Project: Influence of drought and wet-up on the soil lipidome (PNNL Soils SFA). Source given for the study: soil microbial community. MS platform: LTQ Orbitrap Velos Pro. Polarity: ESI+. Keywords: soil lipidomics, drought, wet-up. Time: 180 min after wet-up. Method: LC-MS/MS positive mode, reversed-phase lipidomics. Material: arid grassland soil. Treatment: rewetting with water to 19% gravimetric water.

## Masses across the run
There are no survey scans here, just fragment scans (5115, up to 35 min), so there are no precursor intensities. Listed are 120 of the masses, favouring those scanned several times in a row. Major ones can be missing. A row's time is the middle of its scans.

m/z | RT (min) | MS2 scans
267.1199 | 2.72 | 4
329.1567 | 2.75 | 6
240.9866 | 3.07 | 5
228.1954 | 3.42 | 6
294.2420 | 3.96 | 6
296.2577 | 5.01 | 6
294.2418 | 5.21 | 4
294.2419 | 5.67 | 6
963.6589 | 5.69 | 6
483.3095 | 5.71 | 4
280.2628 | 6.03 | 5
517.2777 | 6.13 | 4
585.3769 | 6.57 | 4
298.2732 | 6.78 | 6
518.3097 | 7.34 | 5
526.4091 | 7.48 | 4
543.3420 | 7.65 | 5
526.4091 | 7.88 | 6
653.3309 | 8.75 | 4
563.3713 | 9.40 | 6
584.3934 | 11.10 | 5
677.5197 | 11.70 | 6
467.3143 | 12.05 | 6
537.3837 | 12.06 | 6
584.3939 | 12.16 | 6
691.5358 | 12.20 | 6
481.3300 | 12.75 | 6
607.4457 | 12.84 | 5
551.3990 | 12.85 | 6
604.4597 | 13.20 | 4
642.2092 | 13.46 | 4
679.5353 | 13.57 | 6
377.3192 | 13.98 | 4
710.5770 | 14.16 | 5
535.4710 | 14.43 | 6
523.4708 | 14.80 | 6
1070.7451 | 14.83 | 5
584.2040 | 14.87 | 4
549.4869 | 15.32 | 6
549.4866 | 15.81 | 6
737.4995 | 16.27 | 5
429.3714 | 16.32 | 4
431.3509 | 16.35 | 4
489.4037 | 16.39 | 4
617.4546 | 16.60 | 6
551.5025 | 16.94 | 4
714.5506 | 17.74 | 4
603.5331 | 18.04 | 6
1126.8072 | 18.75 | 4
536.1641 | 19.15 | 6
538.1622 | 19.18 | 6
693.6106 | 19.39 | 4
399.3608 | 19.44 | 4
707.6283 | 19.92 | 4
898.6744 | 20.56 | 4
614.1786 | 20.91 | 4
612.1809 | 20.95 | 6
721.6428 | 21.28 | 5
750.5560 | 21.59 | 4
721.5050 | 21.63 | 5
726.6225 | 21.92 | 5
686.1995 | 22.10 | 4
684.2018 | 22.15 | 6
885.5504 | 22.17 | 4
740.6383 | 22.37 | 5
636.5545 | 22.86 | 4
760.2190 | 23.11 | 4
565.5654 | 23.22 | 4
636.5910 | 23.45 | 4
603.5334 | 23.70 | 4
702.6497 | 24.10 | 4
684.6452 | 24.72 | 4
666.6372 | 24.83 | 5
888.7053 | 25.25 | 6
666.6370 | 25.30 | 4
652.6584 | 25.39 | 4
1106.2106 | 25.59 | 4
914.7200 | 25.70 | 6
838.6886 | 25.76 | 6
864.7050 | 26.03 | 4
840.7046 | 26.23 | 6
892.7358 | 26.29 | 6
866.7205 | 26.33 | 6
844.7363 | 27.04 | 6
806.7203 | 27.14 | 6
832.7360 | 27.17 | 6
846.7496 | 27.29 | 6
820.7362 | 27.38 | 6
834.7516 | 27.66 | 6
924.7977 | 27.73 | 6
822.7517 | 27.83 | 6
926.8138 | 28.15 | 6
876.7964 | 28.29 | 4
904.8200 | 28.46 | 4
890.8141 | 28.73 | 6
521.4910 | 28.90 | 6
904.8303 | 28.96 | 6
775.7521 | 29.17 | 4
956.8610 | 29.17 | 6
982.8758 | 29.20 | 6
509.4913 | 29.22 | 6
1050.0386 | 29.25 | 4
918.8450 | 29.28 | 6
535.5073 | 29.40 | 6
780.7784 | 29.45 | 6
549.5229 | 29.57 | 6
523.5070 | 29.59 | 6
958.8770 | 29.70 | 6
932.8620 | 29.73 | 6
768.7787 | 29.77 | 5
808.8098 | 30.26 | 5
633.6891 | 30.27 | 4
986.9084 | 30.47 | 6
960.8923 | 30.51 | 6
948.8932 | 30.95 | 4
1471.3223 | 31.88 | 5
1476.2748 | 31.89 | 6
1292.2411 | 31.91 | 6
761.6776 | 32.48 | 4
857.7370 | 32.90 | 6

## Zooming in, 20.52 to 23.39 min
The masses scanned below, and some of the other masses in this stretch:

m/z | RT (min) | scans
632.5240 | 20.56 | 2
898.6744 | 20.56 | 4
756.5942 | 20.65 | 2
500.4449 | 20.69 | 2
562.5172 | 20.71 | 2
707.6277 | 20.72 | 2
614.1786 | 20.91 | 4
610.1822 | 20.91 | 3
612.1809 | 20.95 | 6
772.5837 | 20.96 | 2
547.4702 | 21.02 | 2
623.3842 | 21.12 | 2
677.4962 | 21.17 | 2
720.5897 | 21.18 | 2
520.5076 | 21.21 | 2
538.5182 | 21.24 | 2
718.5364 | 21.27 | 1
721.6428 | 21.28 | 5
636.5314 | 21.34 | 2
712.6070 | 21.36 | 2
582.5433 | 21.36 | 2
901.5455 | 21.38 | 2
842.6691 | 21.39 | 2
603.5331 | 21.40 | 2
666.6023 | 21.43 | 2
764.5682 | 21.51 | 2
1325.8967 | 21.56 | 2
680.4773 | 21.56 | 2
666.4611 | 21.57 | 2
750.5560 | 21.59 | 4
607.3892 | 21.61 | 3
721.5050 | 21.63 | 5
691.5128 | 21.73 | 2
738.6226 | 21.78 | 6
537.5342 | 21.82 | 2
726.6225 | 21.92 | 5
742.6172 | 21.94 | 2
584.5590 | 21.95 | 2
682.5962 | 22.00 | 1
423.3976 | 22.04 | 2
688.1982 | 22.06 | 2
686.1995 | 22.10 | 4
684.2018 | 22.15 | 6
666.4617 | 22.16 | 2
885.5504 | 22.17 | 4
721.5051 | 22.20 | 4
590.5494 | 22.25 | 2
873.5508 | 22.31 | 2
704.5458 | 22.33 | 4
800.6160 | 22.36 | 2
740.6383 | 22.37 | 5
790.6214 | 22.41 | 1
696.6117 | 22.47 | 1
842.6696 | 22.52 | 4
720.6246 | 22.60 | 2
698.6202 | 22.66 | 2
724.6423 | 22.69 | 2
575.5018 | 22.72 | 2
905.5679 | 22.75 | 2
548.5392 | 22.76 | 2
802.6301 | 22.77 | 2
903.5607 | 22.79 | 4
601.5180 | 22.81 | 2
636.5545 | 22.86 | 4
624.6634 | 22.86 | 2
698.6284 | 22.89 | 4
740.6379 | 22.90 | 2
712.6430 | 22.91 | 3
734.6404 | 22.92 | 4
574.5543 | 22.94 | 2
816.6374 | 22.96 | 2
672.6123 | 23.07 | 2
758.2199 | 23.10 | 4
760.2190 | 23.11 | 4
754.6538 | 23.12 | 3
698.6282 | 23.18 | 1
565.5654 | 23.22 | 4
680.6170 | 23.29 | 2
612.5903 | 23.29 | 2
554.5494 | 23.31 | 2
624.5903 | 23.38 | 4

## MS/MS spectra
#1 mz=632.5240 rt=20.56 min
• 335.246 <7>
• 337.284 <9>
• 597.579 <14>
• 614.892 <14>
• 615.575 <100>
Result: Likely inorganic or metal-containing ion.

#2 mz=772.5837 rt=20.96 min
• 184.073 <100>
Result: Ion formula C43H83NO8P+; adduct and structure open. Likely class: Glycerophospholipids.
Peaks:
  184.073 = C5H15NO4P+

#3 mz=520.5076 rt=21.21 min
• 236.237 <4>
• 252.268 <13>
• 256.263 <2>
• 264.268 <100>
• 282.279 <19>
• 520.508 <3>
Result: Ion formula C34H66NO2+; adduct and structure open. Likely class: Sphingolipids.
Peaks:
  520.508 = C34H66NO2+ (precursor)
  282.279 = C18H36NO+
  264.268 = C18H34N+
  252.268 = C17H34N+

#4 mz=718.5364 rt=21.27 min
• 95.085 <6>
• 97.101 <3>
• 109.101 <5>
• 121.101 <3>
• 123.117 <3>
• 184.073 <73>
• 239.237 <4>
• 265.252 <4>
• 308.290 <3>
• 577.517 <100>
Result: Ion formula C39H77NO8P+; adduct and structure open. Likely class: Glycerophospholipids.
Peaks:
  577.517 = C37H69O4+
  265.252 = C18H33O+
  239.237 = C16H31O+
  184.073 = C5H15NO4P+
  109.101 = C8H13+
  95.085 = C7H11+

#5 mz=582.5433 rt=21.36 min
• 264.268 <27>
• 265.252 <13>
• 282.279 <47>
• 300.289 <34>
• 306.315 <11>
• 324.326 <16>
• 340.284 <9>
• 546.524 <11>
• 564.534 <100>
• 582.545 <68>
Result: Ion formula C36H72NO4+; adduct and structure open. Likely class: Sphingolipids.
Peaks:
  582.545 = C36H72NO4+ (precursor)
  564.534 = C36H70NO3+
  546.524 = C36H68NO2+
  340.284 = C20H38NO3+
  324.326 = C21H42NO+
  306.315 = C21H40N+
  300.289 = C18H38NO2+
  282.279 = C18H36NO+
  265.252 = C18H33O+
  264.268 = C18H34N+

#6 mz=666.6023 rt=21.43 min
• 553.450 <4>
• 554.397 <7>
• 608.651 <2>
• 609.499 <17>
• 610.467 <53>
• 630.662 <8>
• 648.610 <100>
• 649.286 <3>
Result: Ion formula C41H80NO5+; adduct and structure open. A better scan would help confirm this. Much of the strong signal is not assigned to this ion.

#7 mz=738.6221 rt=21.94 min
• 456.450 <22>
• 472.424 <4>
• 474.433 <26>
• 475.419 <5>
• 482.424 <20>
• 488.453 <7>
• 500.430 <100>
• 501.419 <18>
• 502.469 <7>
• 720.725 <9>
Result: Likely the lipid HexCer 38:1;O2 (C44H85NO8, [M+H-H2O]+).
Peaks:
  500.430 = C29H58NO5+

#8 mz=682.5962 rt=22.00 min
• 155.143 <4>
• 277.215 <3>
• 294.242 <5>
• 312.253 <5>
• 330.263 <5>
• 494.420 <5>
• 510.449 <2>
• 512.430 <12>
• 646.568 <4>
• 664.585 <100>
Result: Tentatively the lipid Cer 41:2;O5 (C41H79NO6, [M+H]+).
Peaks:
  664.585 = C41H78NO5+
  512.430 = C30H58NO5+
  494.420 = C30H56NO4+
  330.263 = C18H36NO4+
  312.253 = C18H34NO3+
  294.242 = C18H32NO2+

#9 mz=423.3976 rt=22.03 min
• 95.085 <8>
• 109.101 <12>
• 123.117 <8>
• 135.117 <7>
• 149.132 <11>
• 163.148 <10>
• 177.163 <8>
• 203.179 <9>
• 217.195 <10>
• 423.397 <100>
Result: Ion formula C31H51+; adduct and structure open.
Peaks:
  423.397 = C31H51+ (precursor)
  217.195 = C16H25+
  203.179 = C15H23+
  177.163 = C13H21+
  163.148 = C12H19+
  149.132 = C11H17+
  135.117 = C10H15+
  123.117 = C9H15+
  109.101 = C8H13+
  95.085 = C7H11+

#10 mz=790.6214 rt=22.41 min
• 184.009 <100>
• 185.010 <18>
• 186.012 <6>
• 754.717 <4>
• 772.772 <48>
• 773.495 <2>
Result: Ion formula probably C44H87NO8P+. The selected precursor is its M+2 isotope peak.

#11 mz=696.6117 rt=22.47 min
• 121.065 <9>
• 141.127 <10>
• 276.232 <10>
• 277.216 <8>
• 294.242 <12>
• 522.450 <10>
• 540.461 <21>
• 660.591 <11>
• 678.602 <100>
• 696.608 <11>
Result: C42H82NO6+; most likely C42H81NO6 as [M+H]+. No structure assigned.
Peaks:
  696.608 = C42H82NO6+ (precursor)
  678.602 = C42H80NO5+
  660.591 = C42H78NO4+
  540.461 = C32H62NO5+
  522.450 = C32H60NO4+
  294.242 = C18H32NO2+
  277.216 = C18H29O2+
  276.232 = C18H30NO+
  141.127 = C9H17O+
  121.065 = C8H9O+

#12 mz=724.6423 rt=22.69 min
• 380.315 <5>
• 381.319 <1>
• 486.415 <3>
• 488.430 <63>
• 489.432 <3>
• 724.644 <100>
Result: The ion is best explained as C44H86NO6+.
Peaks:
  724.644 = C44H86NO6+ (precursor)
  488.430 = C28H58NO5+
  486.415 = C28H56NO5+
  380.315 = C23H42NO3+

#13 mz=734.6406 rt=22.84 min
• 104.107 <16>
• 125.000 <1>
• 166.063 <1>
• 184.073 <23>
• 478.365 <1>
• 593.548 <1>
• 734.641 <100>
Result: Tentatively the lipid PC O-34:0 (C42H88NO6P, [M+H]+).
Peaks:
  734.641 = C42H89NO6P+ (precursor)
  184.073 = C5H15NO4P+
  104.107 = C5H14NO+

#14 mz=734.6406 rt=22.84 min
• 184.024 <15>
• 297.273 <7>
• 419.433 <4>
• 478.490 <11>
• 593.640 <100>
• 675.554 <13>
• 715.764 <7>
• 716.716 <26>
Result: Ion formula probably C42H89NO6P+. A better scan would help confirm this.

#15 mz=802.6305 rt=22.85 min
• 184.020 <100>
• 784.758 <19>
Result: Ion formula probably C45H89NO8P+.

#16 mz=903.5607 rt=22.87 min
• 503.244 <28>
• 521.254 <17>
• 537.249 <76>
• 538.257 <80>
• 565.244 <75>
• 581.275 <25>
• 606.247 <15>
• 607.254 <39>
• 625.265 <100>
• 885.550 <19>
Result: [M+H]+ of C55H74N4O7; a weak lead is C=Cc1c(C)c2cc3nc(c4c5nc(cc6[nH]c(cc1[nH]2)c(C)c6CC)C(C)=C5C(=O)OC4(O)C(=O)OC)C(CCC(=O)OCC=C(C)CCCC(C)CCCC(C)CCCC(C)C)C3C or something close to it. Likely class: Tetrapyrroles and derivatives.
Peaks:
  885.550 = C55H73N4O6+
  625.265 = C35H37N4O7+
  607.254 = C35H35N4O6+
  606.247 = C37H36NO7+
  581.275 = C34H37N4O5+
  565.244 = C33H33N4O5+
  538.257 = C34H36NO5+
  537.249 = C32H33N4O4+
  521.254 = C32H33N4O3+
  503.244 = C32H31N4O2+

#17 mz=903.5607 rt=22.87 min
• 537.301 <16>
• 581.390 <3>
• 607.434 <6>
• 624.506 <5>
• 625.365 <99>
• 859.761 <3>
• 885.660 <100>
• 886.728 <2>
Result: Ion formula probably C55H75N4O7+. A better scan would help confirm this.
Peaks:
  625.365 = C44H49O3+
  624.506 = C39H66N3O3+

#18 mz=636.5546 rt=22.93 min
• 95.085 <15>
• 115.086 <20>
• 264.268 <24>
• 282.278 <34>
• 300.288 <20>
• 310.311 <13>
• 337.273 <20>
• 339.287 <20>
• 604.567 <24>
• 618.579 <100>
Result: Ion formula C39H74NO5+; adduct and structure open. Likely class: Glycerolipids.
Peaks:
  339.287 = C21H39O3+
  337.273 = C21H37O3+
  310.311 = C20H40NO+
  300.288 = C18H38NO2+
  282.278 = C18H36NO+
  264.268 = C18H34N+
  95.085 = C7H11+

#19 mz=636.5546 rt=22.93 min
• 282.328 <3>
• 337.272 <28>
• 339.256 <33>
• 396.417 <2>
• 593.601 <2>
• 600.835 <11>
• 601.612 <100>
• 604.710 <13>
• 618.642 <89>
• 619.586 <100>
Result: Ion formula probably C39H74NO5+. Much of the strong signal is not assigned to this ion.

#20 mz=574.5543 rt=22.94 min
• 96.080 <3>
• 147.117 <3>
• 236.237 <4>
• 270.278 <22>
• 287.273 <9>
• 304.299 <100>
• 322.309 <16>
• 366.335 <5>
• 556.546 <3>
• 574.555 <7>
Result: Ion formula C38H72NO2+; adduct and structure open.
Peaks:
  574.555 = C38H72NO2+ (precursor)
  366.335 = C23H44NO2+
  322.309 = C21H40NO+
  304.299 = C21H38N+
  287.273 = C21H35+
  270.278 = C17H36NO+

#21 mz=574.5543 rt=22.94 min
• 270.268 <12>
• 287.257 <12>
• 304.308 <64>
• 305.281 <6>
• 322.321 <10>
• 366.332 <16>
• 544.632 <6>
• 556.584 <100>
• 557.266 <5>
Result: Ion formula C38H72NO2+; adduct and structure open. A better scan would help confirm this. Much of the strong signal is not assigned to this ion.

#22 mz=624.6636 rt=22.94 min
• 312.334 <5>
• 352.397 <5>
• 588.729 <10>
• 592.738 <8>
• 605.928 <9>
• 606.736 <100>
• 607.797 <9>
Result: Likely inorganic or metal-containing ion. A better scan would help confirm this.

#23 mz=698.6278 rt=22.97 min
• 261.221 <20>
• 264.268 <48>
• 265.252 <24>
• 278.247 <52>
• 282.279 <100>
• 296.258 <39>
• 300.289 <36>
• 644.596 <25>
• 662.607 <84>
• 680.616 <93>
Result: C42H84NO6+; most likely C42H83NO6 as [M+H]+. No structure assigned.
Peaks:
  680.616 = C42H82NO5+
  662.607 = C42H80NO4+
  644.596 = C42H78NO3+
  300.289 = C18H38NO2+
  296.258 = C18H34NO2+
  282.279 = C18H36NO+
  278.247 = C18H32NO+
  265.252 = C18H33O+
  264.268 = C18H34N+
  261.221 = C18H29O+

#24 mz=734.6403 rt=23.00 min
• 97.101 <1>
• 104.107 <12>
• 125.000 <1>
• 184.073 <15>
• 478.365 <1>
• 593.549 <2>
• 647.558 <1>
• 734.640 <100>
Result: Tentatively the lipid PC O-34:0 (C42H88NO6P, [M+H]+).
Peaks:
  734.640 = C42H89NO6P+ (precursor)
  184.073 = C5H15NO4P+
  104.107 = C5H14NO+

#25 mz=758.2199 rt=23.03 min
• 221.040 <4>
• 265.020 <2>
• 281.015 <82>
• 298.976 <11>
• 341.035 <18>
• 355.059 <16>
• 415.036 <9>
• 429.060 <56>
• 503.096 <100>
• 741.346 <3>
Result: Likely siloxane background ion. A better scan would help confirm this.

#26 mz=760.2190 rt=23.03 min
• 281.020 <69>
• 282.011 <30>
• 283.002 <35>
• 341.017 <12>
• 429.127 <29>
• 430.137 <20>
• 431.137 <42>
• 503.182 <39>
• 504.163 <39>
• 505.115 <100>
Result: Likely siloxane background ion. A better scan would help confirm this.

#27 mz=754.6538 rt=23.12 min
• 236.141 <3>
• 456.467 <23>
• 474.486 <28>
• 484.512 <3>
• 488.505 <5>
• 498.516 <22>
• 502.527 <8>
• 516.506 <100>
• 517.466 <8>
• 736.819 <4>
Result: Ion formula C45H88NO7+; adduct and structure open. A better scan would help confirm this.

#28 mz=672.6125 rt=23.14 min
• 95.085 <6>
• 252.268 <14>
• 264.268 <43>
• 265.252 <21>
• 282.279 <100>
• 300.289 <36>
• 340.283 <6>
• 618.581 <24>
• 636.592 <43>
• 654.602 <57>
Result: Tentatively the lipid Cer 40:0;O5 (C40H81NO6, [M+H]+).
Peaks:
  654.602 = C40H80NO5+
  636.592 = C40H78NO4+
  618.581 = C40H76NO3+
  340.283 = C20H38NO3+
  300.289 = C18H38NO2+
  282.279 = C18H36NO+
  265.252 = C18H33O+
  264.268 = C18H34N+
  252.268 = C17H34N+
  95.085 = C7H11+

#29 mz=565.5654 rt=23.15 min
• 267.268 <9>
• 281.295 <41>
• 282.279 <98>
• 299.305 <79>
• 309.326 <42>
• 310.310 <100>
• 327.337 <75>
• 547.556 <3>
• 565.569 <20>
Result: Likely N-[2-(hexadecanoylamino)ethyl]octadecanamide, CCCCCCCCCCCCCCCCCC(=O)NCCNC(=O)CCCCCCCCCCCCCCC or a close isomer (C36H72N2O2, [M+H]+). Likely class: Fatty Acyls.
Peaks:
  565.569 = C36H73N2O2+ (precursor)
  327.337 = C20H43N2O+
  310.310 = C20H40NO+
  309.326 = C20H41N2+
  299.305 = C18H39N2O+
  282.279 = C18H36NO+
  281.295 = C18H37N2+
  267.268 = C18H35O+

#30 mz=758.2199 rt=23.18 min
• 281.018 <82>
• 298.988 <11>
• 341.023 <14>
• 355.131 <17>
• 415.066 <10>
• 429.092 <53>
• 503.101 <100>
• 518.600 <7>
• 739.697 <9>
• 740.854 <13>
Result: Likely siloxane background ion. A better scan would help confirm this.

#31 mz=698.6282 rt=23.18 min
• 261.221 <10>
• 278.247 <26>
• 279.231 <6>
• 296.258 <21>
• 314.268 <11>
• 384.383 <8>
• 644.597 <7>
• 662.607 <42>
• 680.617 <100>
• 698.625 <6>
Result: C42H84NO6+; most likely C42H83NO6 as [M+H]+. No structure assigned.
Peaks:
  698.625 = C42H84NO6+ (precursor)
  680.617 = C42H82NO5+
  662.607 = C42H80NO4+
  644.597 = C42H78NO3+
  384.383 = C24H50NO2+
  314.268 = C18H36NO3+
  296.258 = C18H34NO2+
  279.231 = C18H31O2+
  278.247 = C18H32NO+
  261.221 = C18H29O+

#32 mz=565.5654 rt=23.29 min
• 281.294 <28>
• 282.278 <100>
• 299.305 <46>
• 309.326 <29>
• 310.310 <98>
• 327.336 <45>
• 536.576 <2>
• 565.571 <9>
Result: Likely N-[2-(hexadecanoylamino)ethyl]octadecanamide, CCCCCCCCCCCCCCCCCC(=O)NCCNC(=O)CCCCCCCCCCCCCCC or a close isomer (C36H72N2O2, [M+H]+).
Peaks:
  565.571 = C36H73N2O2+ (precursor)
  327.336 = C20H43N2O+
  310.310 = C20H40NO+
  309.326 = C20H41N2+
  299.305 = C18H39N2O+
  282.278 = C18H36NO+
  281.294 = C18H37N2+

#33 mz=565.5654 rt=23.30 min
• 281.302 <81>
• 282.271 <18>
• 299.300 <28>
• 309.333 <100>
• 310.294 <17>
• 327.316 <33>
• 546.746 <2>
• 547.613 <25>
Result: Ion formula C36H73N2O2+; adduct and structure open. A better scan would help confirm this. Much of the strong signal is not assigned to this ion.

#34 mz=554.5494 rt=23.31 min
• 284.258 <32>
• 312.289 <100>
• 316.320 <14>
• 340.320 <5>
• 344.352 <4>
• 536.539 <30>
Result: Tentatively the lipid Cer 35:0;O2 (C35H71NO3, [M+H]+).
Peaks:
  536.539 = C35H70NO2+
  340.320 = C21H42NO2+
  316.320 = C19H42NO2+
  312.289 = C19H38NO2+
  284.258 = C17H34NO2+

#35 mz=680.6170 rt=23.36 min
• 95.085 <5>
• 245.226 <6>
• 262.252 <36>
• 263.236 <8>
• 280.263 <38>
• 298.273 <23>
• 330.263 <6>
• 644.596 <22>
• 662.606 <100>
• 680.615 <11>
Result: C42H82NO5+; most likely C42H81NO5 as [M+H]+. No structure assigned. Likely class: Sphingolipids.
Peaks:
  680.615 = C42H82NO5+ (precursor)
  662.606 = C42H80NO4+
  644.596 = C42H78NO3+
  330.263 = C18H36NO4+
  298.273 = C18H36NO2+
  280.263 = C18H34NO+
  263.236 = C18H31O+
  262.252 = C18H32N+
  245.226 = C18H29+
  95.085 = C7H11+

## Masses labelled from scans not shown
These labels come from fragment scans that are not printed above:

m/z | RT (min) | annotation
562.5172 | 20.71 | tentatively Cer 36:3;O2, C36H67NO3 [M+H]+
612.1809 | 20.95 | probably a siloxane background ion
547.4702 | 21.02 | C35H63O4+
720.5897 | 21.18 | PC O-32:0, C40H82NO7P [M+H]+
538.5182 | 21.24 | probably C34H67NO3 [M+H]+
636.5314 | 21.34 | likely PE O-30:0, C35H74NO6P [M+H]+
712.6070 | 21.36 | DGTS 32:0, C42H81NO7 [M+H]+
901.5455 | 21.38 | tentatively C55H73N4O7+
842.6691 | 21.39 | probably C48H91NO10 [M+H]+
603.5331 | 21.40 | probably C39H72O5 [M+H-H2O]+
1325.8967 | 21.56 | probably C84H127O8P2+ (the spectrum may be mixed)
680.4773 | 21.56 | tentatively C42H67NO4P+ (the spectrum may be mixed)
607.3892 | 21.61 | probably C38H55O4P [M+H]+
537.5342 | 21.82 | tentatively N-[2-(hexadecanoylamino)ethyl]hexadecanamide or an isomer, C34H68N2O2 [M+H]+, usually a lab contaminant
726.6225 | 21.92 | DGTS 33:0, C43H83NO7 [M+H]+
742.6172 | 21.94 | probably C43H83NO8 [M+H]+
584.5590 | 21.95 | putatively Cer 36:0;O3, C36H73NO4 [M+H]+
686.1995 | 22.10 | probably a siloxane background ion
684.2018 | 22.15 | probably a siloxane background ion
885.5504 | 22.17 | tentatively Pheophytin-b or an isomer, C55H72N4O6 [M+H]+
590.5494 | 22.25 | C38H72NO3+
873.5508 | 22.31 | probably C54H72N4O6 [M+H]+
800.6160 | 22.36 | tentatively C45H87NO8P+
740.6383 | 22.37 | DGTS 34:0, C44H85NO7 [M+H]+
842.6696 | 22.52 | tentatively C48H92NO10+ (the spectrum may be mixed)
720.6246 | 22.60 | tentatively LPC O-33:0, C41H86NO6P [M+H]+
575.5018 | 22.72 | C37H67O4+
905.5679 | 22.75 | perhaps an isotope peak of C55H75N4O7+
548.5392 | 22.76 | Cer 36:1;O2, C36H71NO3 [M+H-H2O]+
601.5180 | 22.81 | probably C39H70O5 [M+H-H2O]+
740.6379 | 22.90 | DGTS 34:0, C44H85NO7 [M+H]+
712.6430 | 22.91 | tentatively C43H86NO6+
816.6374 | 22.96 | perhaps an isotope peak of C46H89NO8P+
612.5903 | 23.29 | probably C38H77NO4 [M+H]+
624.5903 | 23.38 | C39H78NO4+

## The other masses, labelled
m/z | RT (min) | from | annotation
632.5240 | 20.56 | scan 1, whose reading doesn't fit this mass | unknown
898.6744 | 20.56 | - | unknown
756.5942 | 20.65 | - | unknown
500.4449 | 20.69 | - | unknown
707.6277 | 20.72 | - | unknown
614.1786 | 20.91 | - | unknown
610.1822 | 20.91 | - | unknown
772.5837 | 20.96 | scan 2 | C43H83NO8P+
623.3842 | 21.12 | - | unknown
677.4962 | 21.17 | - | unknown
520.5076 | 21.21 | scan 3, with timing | probably [M+H-H2O]+ of the molecule that gives 538.5182 (C34H67NO3)
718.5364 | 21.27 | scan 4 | C39H77NO8P+
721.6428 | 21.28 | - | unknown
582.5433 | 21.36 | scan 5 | C36H72NO4+
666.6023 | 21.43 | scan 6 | probably C41H80NO5+ (the spectrum may be mixed)
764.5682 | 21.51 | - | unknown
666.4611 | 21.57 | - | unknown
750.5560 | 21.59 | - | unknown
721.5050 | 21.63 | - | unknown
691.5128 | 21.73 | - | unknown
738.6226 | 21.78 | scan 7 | likely HexCer 38:1;O2, C44H85NO8 [M+H-H2O]+
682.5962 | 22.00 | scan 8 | tentatively Cer 41:2;O5, C41H79NO6 [M+H]+
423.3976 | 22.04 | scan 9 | C31H51+
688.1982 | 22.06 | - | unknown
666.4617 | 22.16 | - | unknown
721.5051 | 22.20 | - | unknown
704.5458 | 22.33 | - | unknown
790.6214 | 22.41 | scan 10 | perhaps an isotope peak of C44H87NO8P+
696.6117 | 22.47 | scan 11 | probably C42H81NO6 [M+H]+
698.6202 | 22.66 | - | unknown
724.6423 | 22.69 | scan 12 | C44H86NO6+
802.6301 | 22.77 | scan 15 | tentatively C45H89NO8P+
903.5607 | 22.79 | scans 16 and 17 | tentatively C=Cc1c(C)c2cc3nc(c4c5nc(cc6[nH]c(cc1[nH]2)c(C)c6CC)C(C)=C5C(=O)OC4(O)C(=O)OC)C(CCC(=O)OCC=C(C)CCCC(C)CCCC(C)CCCC(C)C)C3C or an isomer, C55H74N4O7 [M+H]+
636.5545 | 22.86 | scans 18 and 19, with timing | probably [M+NH4]+ of the molecule that gives 601.5180 (C39H70O5)
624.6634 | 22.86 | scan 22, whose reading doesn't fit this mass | unknown
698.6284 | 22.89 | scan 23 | probably C42H83NO6 [M+H]+
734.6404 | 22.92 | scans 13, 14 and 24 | tentatively PC O-34:0, C42H88NO6P [M+H]+
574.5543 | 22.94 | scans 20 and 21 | C38H72NO2+
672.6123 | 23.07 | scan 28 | tentatively Cer 40:0;O5, C40H81NO6 [M+H]+
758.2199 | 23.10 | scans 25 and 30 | probably a siloxane background ion
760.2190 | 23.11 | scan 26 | probably a siloxane background ion
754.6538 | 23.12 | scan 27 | probably C45H88NO7+
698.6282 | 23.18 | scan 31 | probably C42H83NO6 [M+H]+
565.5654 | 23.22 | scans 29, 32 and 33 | likely N-[2-(hexadecanoylamino)ethyl]octadecanamide or an isomer, C36H72N2O2 [M+H]+, usually a lab contaminant
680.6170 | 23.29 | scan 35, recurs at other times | probably C42H81NO5 [M+H]+ (perhaps background, or a peak's tail)
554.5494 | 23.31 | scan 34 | tentatively Cer 35:0;O2, C35H71NO3 [M+H]+

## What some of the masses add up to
- At 21.24 min, 2 masses probably come from one molecule, C34H67NO3: 538.5182 [M+H]+ and 520.5076 [M+H-H2O]+.
- At 22.81 min, 2 masses probably come from one molecule, C39H70O5: 601.5180 [M+H-H2O]+ and 636.5545 [M+NH4]+.